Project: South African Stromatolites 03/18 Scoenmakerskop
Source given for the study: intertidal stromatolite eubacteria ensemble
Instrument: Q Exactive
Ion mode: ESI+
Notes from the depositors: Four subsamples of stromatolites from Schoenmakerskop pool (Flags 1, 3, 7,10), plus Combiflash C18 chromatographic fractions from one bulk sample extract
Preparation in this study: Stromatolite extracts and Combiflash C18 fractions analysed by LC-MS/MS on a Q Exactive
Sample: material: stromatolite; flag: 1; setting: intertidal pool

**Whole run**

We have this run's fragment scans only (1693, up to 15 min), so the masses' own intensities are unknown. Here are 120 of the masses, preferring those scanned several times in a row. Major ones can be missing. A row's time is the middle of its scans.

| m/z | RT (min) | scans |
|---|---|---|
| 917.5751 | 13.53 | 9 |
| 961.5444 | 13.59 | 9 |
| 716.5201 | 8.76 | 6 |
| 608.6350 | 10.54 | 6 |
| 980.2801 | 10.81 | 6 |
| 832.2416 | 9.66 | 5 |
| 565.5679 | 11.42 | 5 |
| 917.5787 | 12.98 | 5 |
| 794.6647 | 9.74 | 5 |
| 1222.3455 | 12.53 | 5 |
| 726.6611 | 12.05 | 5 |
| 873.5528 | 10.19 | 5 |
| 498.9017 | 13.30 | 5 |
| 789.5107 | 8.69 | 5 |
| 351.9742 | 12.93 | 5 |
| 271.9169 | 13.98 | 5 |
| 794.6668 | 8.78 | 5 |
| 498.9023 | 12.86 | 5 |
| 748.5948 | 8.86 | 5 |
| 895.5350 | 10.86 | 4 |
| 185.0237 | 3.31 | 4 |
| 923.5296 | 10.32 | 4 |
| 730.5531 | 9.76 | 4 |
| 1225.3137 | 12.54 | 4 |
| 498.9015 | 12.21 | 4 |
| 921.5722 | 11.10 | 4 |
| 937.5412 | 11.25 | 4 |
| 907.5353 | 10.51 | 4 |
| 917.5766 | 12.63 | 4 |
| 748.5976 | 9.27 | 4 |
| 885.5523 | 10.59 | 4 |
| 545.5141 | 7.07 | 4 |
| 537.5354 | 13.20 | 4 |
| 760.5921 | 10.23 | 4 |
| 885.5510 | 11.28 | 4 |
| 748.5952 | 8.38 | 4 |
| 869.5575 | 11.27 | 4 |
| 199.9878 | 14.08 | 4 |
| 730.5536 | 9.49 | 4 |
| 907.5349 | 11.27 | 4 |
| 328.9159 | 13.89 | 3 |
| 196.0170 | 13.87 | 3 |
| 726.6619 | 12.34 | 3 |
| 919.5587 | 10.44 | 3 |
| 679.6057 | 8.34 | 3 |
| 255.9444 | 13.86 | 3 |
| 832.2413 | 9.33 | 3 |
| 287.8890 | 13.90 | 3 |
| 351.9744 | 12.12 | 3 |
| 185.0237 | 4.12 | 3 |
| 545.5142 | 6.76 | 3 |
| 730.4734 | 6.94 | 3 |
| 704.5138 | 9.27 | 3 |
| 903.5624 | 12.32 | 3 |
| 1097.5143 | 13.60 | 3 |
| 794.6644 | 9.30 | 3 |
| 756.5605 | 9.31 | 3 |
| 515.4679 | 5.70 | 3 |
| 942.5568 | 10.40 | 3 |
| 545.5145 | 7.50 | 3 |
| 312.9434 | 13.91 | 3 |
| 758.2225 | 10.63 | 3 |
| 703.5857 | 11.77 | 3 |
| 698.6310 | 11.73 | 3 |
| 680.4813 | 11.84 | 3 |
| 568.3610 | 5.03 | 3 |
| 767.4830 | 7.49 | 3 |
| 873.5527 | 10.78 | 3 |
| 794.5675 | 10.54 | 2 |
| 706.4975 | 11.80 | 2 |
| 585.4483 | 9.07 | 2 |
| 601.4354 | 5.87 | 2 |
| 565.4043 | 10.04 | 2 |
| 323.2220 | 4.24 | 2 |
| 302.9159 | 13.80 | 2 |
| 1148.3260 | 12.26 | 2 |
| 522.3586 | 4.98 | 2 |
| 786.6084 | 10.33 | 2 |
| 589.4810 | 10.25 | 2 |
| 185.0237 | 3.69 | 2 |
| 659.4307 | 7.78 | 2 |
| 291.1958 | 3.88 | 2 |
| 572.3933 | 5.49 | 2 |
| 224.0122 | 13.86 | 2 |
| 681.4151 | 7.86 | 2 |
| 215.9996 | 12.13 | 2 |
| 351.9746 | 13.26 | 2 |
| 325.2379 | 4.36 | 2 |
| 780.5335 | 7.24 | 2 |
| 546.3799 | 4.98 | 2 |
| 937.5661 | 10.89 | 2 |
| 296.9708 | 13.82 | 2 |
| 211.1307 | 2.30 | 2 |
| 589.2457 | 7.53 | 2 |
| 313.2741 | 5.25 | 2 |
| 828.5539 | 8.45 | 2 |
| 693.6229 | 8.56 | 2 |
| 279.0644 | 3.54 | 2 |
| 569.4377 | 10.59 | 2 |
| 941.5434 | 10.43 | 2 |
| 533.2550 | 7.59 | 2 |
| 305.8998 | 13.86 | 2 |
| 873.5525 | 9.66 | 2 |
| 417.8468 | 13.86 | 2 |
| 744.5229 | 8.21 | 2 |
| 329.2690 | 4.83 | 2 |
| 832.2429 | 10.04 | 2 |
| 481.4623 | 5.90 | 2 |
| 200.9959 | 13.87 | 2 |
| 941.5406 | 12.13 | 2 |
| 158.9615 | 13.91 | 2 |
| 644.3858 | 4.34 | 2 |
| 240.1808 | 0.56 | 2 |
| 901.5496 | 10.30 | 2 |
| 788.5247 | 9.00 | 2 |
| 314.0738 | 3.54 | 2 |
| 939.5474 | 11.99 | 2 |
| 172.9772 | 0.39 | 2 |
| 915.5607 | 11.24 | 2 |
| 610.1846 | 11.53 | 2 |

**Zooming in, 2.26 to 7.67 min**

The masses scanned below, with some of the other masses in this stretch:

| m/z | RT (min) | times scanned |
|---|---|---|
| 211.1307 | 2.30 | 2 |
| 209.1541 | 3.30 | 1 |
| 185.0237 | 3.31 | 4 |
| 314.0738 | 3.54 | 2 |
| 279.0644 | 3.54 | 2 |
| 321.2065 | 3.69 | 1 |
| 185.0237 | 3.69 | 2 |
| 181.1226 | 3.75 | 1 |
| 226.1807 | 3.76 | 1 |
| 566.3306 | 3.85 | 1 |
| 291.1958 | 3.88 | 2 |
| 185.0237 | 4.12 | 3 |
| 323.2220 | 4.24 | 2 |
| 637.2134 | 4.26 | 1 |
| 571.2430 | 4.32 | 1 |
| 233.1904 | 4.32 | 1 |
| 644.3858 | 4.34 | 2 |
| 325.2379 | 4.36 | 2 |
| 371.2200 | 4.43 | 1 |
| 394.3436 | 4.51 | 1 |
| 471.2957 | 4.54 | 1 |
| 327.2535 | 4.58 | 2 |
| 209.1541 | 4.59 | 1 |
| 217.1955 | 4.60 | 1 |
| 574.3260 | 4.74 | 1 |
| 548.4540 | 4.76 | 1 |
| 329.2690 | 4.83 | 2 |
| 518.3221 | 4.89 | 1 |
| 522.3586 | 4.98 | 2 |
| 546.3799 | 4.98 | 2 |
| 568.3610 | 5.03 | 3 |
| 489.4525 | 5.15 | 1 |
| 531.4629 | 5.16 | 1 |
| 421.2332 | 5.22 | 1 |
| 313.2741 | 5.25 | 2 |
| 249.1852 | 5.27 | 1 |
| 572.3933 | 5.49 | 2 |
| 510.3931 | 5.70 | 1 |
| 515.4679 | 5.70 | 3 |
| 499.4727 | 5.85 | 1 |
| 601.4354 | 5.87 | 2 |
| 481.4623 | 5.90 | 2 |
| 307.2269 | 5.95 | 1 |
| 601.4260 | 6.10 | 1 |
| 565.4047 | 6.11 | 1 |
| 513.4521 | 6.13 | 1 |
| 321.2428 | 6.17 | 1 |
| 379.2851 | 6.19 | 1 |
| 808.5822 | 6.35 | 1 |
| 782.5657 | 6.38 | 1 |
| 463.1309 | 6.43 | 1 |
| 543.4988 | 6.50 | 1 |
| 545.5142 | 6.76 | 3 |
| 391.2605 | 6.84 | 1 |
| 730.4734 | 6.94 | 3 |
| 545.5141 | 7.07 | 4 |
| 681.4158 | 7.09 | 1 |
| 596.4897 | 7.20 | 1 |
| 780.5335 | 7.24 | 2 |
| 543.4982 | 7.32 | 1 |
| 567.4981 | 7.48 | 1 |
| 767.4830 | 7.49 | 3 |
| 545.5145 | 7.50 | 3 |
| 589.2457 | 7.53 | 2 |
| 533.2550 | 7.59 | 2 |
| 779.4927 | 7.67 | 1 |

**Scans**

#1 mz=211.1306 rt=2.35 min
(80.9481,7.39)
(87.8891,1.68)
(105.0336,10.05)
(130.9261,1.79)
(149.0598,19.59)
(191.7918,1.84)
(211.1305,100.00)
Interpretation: The ion is C10H20NaO3+. This ion alone may not settle the call.

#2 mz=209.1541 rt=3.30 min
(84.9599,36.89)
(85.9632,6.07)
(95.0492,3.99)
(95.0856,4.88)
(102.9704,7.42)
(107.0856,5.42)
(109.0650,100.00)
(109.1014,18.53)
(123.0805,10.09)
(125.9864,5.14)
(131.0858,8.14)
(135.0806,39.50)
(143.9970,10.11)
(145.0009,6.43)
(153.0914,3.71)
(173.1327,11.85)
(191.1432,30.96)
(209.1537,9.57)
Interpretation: Likely formula C13H20O2 ([M+H]+, ion C13H21O2+).
Peak assignments:
m/z 95.0856 C7H11+
m/z 107.0856 C8H11+
m/z 109.0650 C7H9O+
m/z 109.1014 C8H13+
m/z 123.0805 C8H11O+ (loss of C5H10O)
m/z 131.0858 C10H11+
m/z 135.0806 C9H11O+ (loss of C4H10O)
m/z 173.1327 C13H17+ (loss of 2 H2O)
m/z 191.1432 C13H19O+ (loss of H2O)
m/z 209.1537 precursor

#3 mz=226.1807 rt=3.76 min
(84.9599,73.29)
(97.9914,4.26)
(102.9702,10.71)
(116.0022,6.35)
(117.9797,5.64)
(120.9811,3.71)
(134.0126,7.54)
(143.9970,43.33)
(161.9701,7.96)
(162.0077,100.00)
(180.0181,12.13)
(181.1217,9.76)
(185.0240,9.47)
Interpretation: Tentative composition C13H24NO2+. A better scan would help confirm this. Much of the strong signal is not assigned to this ion.

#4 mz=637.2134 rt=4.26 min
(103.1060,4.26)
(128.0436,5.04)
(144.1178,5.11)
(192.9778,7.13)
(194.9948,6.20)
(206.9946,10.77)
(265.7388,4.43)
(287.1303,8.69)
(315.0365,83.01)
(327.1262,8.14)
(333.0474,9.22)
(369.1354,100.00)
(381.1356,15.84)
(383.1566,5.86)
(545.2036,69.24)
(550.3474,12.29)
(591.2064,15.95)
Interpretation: Tentative composition C30H37O15+.
Peak assignments:
m/z 315.0365 C12H11O10+
m/z 369.1354 C21H21O6+
m/z 381.1356 C22H21O6+
m/z 383.1566 C15H27O11+
m/z 545.2036 C28H33O11+ (loss of C2H4O4)
m/z 591.2064 C29H35O13+ (loss of CH2O2)

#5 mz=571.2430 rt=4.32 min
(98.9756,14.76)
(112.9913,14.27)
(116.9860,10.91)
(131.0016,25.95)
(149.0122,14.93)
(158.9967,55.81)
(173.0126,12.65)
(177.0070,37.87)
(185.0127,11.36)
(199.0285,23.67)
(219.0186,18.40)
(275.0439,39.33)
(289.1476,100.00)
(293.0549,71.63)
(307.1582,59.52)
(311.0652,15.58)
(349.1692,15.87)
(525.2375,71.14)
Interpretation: Ranked ion formulas (unconfirmed): C24H45O11P2+ 0.14. Losses from the precursor: CH2O2 to 525.2375.

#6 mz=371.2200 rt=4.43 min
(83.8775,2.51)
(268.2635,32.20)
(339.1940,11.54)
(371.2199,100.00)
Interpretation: Tentative composition C21H32NaO4+.

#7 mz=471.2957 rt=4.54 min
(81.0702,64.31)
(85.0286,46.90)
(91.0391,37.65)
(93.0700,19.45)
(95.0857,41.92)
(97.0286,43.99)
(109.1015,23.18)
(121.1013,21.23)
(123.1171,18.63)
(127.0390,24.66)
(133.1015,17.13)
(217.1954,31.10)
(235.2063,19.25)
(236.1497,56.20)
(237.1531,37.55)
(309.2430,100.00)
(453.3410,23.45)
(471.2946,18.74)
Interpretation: Tentative composition C25H43O8+.
Peak assignments:
m/z 81.0702 C6H9+
m/z 85.0286 C4H5O2+
m/z 91.0391 C3H7O3+
m/z 93.0700 C7H9+
m/z 95.0857 C7H11+
m/z 97.0286 C5H5O2+
m/z 109.1015 C8H13+
m/z 121.1013 C9H13+
m/z 123.1171 C9H15+
m/z 127.0390 C6H7O3+
m/z 133.1015 C10H13+
m/z 217.1954 C16H25+
m/z 235.2063 C16H27O+
m/z 309.2430 C19H33O3+
m/z 471.2946 precursor

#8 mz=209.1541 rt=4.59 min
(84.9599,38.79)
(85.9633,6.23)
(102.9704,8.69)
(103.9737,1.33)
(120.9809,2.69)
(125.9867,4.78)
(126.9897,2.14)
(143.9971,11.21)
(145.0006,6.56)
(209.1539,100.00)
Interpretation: Tentative composition C13H21O2+. This ion alone may not settle the call.

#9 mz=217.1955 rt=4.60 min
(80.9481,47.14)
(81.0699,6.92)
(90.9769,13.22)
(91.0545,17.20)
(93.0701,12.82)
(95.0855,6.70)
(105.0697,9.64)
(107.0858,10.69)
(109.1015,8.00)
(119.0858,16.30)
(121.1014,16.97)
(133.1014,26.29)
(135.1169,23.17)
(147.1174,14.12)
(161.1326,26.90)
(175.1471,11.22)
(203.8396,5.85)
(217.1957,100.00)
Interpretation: The ion is C16H25+.
Peak assignments:
m/z 81.0699 C6H9+
m/z 91.0545 C7H7+
m/z 93.0701 C7H9+
m/z 95.0855 C7H11+
m/z 105.0697 C8H9+
m/z 107.0858 C8H11+
m/z 109.1015 C8H13+
m/z 119.0858 C9H11+ (loss of C7H14)
m/z 121.1014 C9H13+ (loss of C7H12)
m/z 133.1014 C10H13+ (loss of C6H12)
m/z 135.1169 C10H15+ (loss of C6H10)
m/z 147.1174 C11H15+ (loss of C5H10)
m/z 161.1326 C12H17+ (loss of C4H8)
m/z 217.1957 precursor

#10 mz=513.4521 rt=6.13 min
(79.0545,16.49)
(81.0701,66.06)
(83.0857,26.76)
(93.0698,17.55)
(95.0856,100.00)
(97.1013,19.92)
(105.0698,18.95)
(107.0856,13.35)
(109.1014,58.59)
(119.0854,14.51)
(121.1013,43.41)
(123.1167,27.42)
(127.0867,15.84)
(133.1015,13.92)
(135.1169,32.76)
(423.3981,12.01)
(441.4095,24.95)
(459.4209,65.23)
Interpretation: Likely formula C31H60O5 ([M+H]+, ion C31H61O5+).
Peak assignments:
m/z 79.0545 C6H7+
m/z 81.0701 C6H9+
m/z 83.0857 C6H11+
m/z 93.0698 C7H9+
m/z 95.0856 C7H11+
m/z 97.1013 C7H13+
m/z 105.0698 C8H9+
m/z 107.0856 C8H11+
m/z 109.1014 C8H13+
m/z 119.0854 C9H11+
m/z 121.1013 C9H13+
m/z 123.1167 C9H15+
m/z 133.1015 C10H13+
m/z 135.1169 C10H15+
m/z 423.3981 C31H51+
m/z 441.4095 C31H53O+
m/z 459.4209 C31H55O2+ (loss of 3 H2O)

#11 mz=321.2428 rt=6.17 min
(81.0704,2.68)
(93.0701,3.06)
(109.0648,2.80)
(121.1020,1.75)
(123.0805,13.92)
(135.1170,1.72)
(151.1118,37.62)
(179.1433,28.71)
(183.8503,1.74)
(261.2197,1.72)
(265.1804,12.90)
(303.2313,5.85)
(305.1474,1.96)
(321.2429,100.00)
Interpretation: The ion is C20H33O3+.
Peak assignments:
m/z 81.0704 C6H9+
m/z 93.0701 C7H9+
m/z 109.0648 C7H9O+
m/z 121.1020 C9H13+
m/z 123.0805 C8H11O+
m/z 135.1170 C10H15+
m/z 151.1118 C10H15O+
m/z 179.1433 C12H19O+
m/z 265.1804 C16H25O3+ (loss of C4H8)
m/z 303.2313 C20H31O2+ (loss of H2O)
m/z 321.2429 precursor

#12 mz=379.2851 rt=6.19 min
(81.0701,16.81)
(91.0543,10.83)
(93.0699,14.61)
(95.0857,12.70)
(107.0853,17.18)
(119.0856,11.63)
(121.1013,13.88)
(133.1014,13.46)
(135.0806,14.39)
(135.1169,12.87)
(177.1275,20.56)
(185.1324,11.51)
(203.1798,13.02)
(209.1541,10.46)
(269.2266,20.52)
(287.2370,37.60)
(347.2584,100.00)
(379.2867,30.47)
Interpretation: The ion is C23H39O4+.
Peak assignments:
m/z 81.0701 C6H9+
m/z 91.0543 C7H7+
m/z 93.0699 C7H9+
m/z 95.0857 C7H11+
m/z 107.0853 C8H11+
m/z 119.0856 C9H11+
m/z 121.1013 C9H13+
m/z 133.1014 C10H13+
m/z 135.0806 C9H11O+
m/z 135.1169 C10H15+
m/z 177.1275 C12H17O+
m/z 185.1324 C14H17+
m/z 203.1798 C15H23+
m/z 209.1541 C13H21O2+
m/z 269.2266 C20H29+
m/z 287.2370 C20H31O+ (loss of C3H8O3)
m/z 347.2584 C22H35O3+ (loss of CH4O)
m/z 379.2867 precursor

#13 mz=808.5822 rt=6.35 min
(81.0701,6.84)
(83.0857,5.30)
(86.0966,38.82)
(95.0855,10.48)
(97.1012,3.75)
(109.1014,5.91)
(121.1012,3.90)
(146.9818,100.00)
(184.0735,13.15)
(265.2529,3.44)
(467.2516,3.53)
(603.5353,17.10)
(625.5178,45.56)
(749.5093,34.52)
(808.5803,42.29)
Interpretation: Likely formula C44H84NO8P ([M+Na]+, ion C44H84NNaO8P+).
Peak assignments:
m/z 81.0701 C6H9+
m/z 83.0857 C6H11+
m/z 86.0966 C5H12N+
m/z 95.0855 C7H11+
m/z 109.1014 C8H13+
m/z 146.9818 C2H5NaO4P+
m/z 749.5093 C41H75NaO8P+ (loss of C3H9N)
m/z 808.5803 precursor

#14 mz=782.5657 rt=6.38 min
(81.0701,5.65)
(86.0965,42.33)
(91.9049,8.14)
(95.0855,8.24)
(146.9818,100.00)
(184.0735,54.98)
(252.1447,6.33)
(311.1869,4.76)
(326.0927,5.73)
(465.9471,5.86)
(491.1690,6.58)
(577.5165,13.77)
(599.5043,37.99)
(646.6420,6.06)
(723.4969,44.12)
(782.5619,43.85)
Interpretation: Tentative composition C42H82NNaO8P+.
Peak assignments:
m/z 81.0701 C6H9+
m/z 86.0965 C5H12N+
m/z 95.0855 C7H11+
m/z 146.9818 C2H5NaO4P+
m/z 311.1869 C17H27O5+
m/z 577.5165 C35H70NaO4+
m/z 723.4969 C39H73NaO8P+ (loss of C3H9N)
m/z 782.5619 precursor

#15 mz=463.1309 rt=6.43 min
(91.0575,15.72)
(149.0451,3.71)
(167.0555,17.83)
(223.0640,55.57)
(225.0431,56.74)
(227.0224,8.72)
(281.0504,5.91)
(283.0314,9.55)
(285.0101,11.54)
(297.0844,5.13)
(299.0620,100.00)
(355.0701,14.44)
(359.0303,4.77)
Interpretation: Reads as siloxane background ion.

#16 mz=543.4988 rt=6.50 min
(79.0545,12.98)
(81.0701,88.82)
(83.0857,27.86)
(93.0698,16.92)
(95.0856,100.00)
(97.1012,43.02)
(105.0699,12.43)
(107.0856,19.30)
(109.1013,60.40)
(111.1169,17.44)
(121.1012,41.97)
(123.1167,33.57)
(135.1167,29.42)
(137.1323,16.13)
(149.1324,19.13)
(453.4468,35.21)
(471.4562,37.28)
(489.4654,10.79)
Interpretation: Likely formula C33H66O5 ([M+H]+, ion C33H67O5+).
Peak assignments:
m/z 79.0545 C6H7+
m/z 81.0701 C6H9+
m/z 83.0857 C6H11+
m/z 93.0698 C7H9+
m/z 95.0856 C7H11+
m/z 97.1012 C7H13+
m/z 105.0699 C8H9+
m/z 107.0856 C8H11+
m/z 109.1013 C8H13+
m/z 111.1169 C8H15+
m/z 121.1012 C9H13+
m/z 123.1167 C9H15+
m/z 135.1167 C10H15+
m/z 137.1323 C10H17+
m/z 149.1324 C11H17+
m/z 453.4468 C33H57+
m/z 471.4562 C33H59O+
m/z 489.4654 C33H61O2+ (loss of 3 H2O)
Structure candidates for C33H66O5 [M+H]+, most likely first:
2-[2,2,3,3-tetrakis(2-hydroxyethyl)cyclotricosyl]ethanol, OCCC1CCCCCCCCCCCCCCCCCCCCC(CCO)(CCO)C1(CCO)CCO: 0.13
cyclotritriacontane-1,1,2,2,3-pentol, OC1CCCCCCCCCCCCCCCCCCCCCCCCCCCCCCC(O)(O)C1(O)O: 0.10
[2,2,3,3-tetrakis(hydroxymethyl)cyclooctacosyl]methanol, OCC1CCCCCCCCCCCCCCCCCCCCCCCCCC(CO)(CO)C1(CO)CO: 0.07
other: 0.70

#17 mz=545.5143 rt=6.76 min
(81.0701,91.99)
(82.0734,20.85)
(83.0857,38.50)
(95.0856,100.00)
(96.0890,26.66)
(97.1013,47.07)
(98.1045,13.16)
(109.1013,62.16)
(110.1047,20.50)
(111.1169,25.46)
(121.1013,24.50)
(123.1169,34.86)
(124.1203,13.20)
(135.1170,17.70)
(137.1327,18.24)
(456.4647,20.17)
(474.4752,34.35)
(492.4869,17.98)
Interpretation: Likely formula C33H68O5 ([M+H]+, ion C33H69O5+).
Peak assignments:
m/z 81.0701 C6H9+
m/z 83.0857 C6H11+
m/z 95.0856 C7H11+
m/z 97.1013 C7H13+
m/z 109.1013 C8H13+
m/z 111.1169 C8H15+
m/z 121.1013 C9H13+
m/z 123.1169 C9H15+
m/z 135.1170 C10H15+
m/z 137.1327 C10H17+

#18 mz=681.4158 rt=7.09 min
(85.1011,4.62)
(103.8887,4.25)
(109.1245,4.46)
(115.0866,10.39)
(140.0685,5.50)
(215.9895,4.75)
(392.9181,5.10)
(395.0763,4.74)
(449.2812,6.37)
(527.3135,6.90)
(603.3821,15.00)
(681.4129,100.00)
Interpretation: Tentative composition C42H58NaO6+. A better scan would help confirm this.

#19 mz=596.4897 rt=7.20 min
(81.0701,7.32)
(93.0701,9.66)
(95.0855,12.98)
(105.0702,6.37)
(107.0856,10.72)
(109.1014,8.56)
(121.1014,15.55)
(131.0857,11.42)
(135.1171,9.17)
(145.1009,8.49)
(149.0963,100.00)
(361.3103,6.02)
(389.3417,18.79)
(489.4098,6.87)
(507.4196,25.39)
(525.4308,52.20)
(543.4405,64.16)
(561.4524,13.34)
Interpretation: Likely formula C35H62O6 ([M+NH4]+, ion C35H66NO6+).
Peak assignments:
m/z 81.0701 C6H9+
m/z 93.0701 C7H9+
m/z 95.0855 C7H11+
m/z 105.0702 C8H9+
m/z 107.0856 C8H11+
m/z 109.1014 C8H13+
m/z 121.1014 C9H13+
m/z 131.0857 C10H11+
m/z 135.1171 C10H15+
m/z 145.1009 C11H13+
m/z 149.0963 C10H13O+
m/z 361.3103 C24H41O2+
m/z 389.3417 C26H45O2+
m/z 507.4196 C35H55O2+
m/z 525.4308 C35H57O3+
m/z 543.4405 C35H59O4+ (loss of 2 H2O + NH3)
m/z 561.4524 C35H61O5+ (loss of H2O + NH3)
Structure candidates for C35H62O6 [M+NH4]+, most likely first:
Corossolone, CCCCCCCCCCCCC(O)C1CCC(C(O)CCCCC(=O)CCCCCCCC2=CC(C)OC2=O)O1: 0.21
rollidecin C, CCCCCCCCCCCCC(O)C1CCC(C2CCC(CCCCCCCC(O)CC3=CC(C)OC3=O)O2)O1: 0.10
CCCCCCCCCC(O)C1CCC(C2CCC(CCCCCCCCCCC(O)CC3=CC(C)OC3=O)O2)O1: 0.08
goniotrionin, CCCCCCCCCCCCCCC=CC(O)CC(O)C1CCC(CCCCCC(O)CC2=CC(C)OC2=O)O1: 0.06
asimilobin, CCCCCCCCCCCCCCC(O)C1CCC(C2CCC(CCCCCC(O)CC3=CC(C)OC3=O)O2)O1: 0.05
other: 0.50

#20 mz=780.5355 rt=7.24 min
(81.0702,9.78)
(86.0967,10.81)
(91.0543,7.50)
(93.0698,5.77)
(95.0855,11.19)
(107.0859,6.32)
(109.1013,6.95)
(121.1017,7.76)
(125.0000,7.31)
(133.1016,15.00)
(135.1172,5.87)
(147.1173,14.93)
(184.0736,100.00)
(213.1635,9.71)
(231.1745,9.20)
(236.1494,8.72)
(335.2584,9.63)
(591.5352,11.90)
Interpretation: Small ions: 147.1173 C11H15+, 135.1172 C10H15+, 133.1016 C10H13+, 121.1017 C9H13+, 109.1013 C8H13+, 107.0859 C8H11+, 95.0855 C7H11+, 93.0698 C7H9+, 91.0543 C7H7+, 86.0967 C5H12N+, 81.0702 C6H9+.

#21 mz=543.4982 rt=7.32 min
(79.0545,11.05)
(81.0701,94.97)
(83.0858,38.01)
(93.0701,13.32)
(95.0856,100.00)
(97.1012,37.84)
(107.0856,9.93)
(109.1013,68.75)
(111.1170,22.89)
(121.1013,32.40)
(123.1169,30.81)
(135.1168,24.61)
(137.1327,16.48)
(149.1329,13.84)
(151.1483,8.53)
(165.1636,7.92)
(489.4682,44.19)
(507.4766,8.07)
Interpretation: Likely formula C33H66O5 ([M+H]+, ion C33H67O5+).
Peak assignments:
m/z 79.0545 C6H7+
m/z 81.0701 C6H9+
m/z 83.0858 C6H11+
m/z 93.0701 C7H9+
m/z 95.0856 C7H11+
m/z 97.1012 C7H13+
m/z 107.0856 C8H11+
m/z 109.1013 C8H13+
m/z 111.1170 C8H15+
m/z 121.1013 C9H13+
m/z 123.1169 C9H15+
m/z 135.1168 C10H15+
m/z 137.1327 C10H17+
m/z 149.1329 C11H17+
m/z 151.1483 C11H19+
m/z 165.1636 C12H21+
m/z 489.4682 C33H61O2+ (loss of 3 H2O)
m/z 507.4766 C33H63O3+ (loss of 2 H2O)
Structure candidates for C33H66O5 [M+H]+, most likely first:
2-[2,2,3,3-tetrakis(2-hydroxyethyl)cyclotricosyl]ethanol, OCCC1CCCCCCCCCCCCCCCCCCCCC(CCO)(CCO)C1(CCO)CCO: 0.10
cyclotritriacontane-1,1,2,2,3-pentol, OC1CCCCCCCCCCCCCCCCCCCCCCCCCCCCCCC(O)(O)C1(O)O: 0.10
[2,2,3,3-tetrakis(hydroxymethyl)cyclooctacosyl]methanol, OCC1CCCCCCCCCCCCCCCCCCCCCCCCCC(CO)(CO)C1(CO)CO: 0.07
other: 0.73

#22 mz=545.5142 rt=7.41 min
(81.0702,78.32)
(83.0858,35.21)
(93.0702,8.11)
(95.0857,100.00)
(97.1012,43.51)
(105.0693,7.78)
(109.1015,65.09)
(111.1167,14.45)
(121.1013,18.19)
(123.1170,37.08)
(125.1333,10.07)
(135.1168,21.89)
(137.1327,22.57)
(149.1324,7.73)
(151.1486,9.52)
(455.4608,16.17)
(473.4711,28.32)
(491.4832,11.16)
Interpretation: Likely formula C33H68O5 ([M+H]+, ion C33H69O5+).
Peak assignments:
m/z 81.0702 C6H9+
m/z 83.0858 C6H11+
m/z 93.0702 C7H9+
m/z 95.0857 C7H11+
m/z 97.1012 C7H13+
m/z 105.0693 C8H9+
m/z 109.1015 C8H13+
m/z 111.1167 C8H15+
m/z 121.1013 C9H13+
m/z 123.1170 C9H15+
m/z 125.1333 C9H17+
m/z 135.1168 C10H15+
m/z 137.1327 C10H17+
m/z 149.1324 C11H17+
m/z 151.1486 C11H19+
m/z 455.4608 C33H59+
m/z 473.4711 C33H61O+
m/z 491.4832 C33H63O2+ (loss of 3 H2O)

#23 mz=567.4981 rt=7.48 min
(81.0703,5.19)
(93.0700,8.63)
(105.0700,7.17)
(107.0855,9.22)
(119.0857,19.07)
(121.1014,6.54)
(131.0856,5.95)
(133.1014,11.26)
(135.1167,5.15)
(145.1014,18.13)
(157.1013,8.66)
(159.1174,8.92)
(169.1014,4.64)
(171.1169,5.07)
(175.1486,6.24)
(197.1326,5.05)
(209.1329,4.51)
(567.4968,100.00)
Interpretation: Elutes with scan 22, and together they fit one molecule, C33H68O5, as [M+H]+ there and [M+Na]+ here. So this ion is probably C33H68NaO5+.
Peak assignments:
m/z 81.0703 C6H9+
m/z 93.0700 C7H9+
m/z 105.0700 C8H9+
m/z 107.0855 C8H11+
m/z 119.0857 C9H11+
m/z 121.1014 C9H13+
m/z 131.0856 C10H11+
m/z 133.1014 C10H13+
m/z 135.1167 C10H15+
m/z 145.1014 C11H13+
m/z 159.1174 C12H15+
m/z 175.1486 C13H19+
m/z 567.4968 precursor

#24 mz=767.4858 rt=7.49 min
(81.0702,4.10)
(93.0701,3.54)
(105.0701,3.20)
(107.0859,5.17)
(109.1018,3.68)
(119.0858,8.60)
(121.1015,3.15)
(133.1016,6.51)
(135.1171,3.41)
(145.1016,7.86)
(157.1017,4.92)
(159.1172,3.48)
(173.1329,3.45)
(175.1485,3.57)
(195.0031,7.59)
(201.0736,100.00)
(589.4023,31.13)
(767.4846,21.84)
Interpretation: Likely formula C47H68O7 ([M+Na]+, ion C47H68NaO7+).
Peak assignments:
m/z 81.0702 C6H9+
m/z 107.0859 C8H11+
m/z 119.0858 C9H11+
m/z 133.1016 C10H13+
m/z 145.1016 C11H13+
m/z 157.1017 C12H13+
m/z 201.0736 C7H14NaO5+
m/z 589.4023 C40H54NaO2+
m/z 767.4846 precursor

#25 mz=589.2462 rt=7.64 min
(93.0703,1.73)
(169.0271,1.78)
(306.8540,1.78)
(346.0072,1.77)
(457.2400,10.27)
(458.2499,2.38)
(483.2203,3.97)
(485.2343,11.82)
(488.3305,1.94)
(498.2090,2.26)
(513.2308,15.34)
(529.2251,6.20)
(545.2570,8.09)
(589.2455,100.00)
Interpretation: Losses from the precursor: CO2 to 545.2570, C2H4O2 to 529.2251. Small ions: 93.0703 C7H9+.

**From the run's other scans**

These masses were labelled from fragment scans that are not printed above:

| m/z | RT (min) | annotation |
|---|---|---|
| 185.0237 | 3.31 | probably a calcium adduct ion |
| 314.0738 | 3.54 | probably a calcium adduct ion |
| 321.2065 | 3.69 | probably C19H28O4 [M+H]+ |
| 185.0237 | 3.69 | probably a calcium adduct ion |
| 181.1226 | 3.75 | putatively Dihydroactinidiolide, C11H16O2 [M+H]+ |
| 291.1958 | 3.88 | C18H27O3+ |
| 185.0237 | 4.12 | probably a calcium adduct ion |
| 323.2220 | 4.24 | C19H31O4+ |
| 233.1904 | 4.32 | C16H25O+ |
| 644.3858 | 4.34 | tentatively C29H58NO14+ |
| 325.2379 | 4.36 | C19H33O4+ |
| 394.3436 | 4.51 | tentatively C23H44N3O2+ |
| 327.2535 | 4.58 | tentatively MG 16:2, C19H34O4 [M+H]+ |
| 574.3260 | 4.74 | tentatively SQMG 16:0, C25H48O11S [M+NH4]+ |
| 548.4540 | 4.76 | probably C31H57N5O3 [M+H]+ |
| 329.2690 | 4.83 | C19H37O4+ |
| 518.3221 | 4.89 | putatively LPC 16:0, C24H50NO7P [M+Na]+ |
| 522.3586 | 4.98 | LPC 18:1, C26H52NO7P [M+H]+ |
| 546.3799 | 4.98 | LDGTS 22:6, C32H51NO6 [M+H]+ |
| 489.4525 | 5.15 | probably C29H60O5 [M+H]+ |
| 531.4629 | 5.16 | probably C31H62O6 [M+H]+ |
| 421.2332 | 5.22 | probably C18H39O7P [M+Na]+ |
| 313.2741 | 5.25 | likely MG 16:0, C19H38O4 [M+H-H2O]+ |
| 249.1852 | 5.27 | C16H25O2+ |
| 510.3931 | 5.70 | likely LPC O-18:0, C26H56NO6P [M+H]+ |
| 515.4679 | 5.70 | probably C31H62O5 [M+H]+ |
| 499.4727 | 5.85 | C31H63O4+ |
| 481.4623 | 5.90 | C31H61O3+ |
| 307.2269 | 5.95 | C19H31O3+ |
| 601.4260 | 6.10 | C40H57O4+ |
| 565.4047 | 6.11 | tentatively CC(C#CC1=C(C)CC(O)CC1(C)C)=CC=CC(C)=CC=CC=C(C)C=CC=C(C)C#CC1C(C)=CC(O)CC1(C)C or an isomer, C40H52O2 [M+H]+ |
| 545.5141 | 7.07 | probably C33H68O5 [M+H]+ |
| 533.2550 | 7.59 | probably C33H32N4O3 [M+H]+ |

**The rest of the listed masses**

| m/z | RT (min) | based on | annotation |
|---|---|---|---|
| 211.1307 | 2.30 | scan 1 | probably C10H20NaO3+ |
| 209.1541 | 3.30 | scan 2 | probably C13H20O2 [M+H]+ |
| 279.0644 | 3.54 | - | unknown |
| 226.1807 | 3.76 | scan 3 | tentatively C13H24NO2+ (the spectrum may be mixed) |
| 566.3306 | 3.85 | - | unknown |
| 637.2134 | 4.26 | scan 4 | tentatively C30H37O15+ |
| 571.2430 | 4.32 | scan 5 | unknown |
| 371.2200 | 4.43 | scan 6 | tentatively C21H32NaO4+ |
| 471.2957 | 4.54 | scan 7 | tentatively C25H43O8+ |
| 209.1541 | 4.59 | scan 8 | tentatively C13H21O2+ |
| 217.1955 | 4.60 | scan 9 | C16H25+ |
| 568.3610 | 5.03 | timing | probably [M+Na]+ of the molecule that gives 546.3799 (LDGTS 22:6) |
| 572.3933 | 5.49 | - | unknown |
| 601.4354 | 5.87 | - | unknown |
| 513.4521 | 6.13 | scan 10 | probably C31H60O5 [M+H]+ |
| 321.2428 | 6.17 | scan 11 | C20H33O3+ |
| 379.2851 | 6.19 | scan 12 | C23H39O4+ |
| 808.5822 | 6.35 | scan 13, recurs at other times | probably C44H84NO8P [M+Na]+ (perhaps background, or a peak's tail) |
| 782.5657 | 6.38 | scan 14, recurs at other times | tentatively C42H82NNaO8P+ (perhaps background, or a peak's tail) |
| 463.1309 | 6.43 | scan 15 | probably a siloxane background ion |
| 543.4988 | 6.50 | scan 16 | probably C33H66O5 [M+H]+ |
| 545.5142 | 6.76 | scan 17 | probably C33H68O5 [M+H]+ |
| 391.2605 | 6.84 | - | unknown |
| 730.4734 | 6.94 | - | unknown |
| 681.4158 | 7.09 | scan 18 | tentatively C42H58NaO6+ |
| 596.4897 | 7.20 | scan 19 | probably C35H62O6 [M+NH4]+ |
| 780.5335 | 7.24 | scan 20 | unknown |
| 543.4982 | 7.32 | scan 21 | probably C33H66O5 [M+H]+ |
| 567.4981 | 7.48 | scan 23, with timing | probably [M+Na]+ of the molecule that gives 545.5145 (C33H68O5) |
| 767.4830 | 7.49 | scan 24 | probably C47H68O7 [M+Na]+ |
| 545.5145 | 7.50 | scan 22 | probably C33H68O5 [M+H]+ |
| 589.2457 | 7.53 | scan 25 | unknown |
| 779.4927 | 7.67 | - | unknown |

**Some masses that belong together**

- At 4.98 min, 2 masses probably come from one molecule, LDGTS 22:6 (C32H51NO6): 546.3799 [M+H]+ and 568.3610 [M+Na]+.
- At 7.50 min, 2 masses probably come from one molecule, C33H68O5: 545.5145 [M+H]+ and 567.4981 [M+Na]+.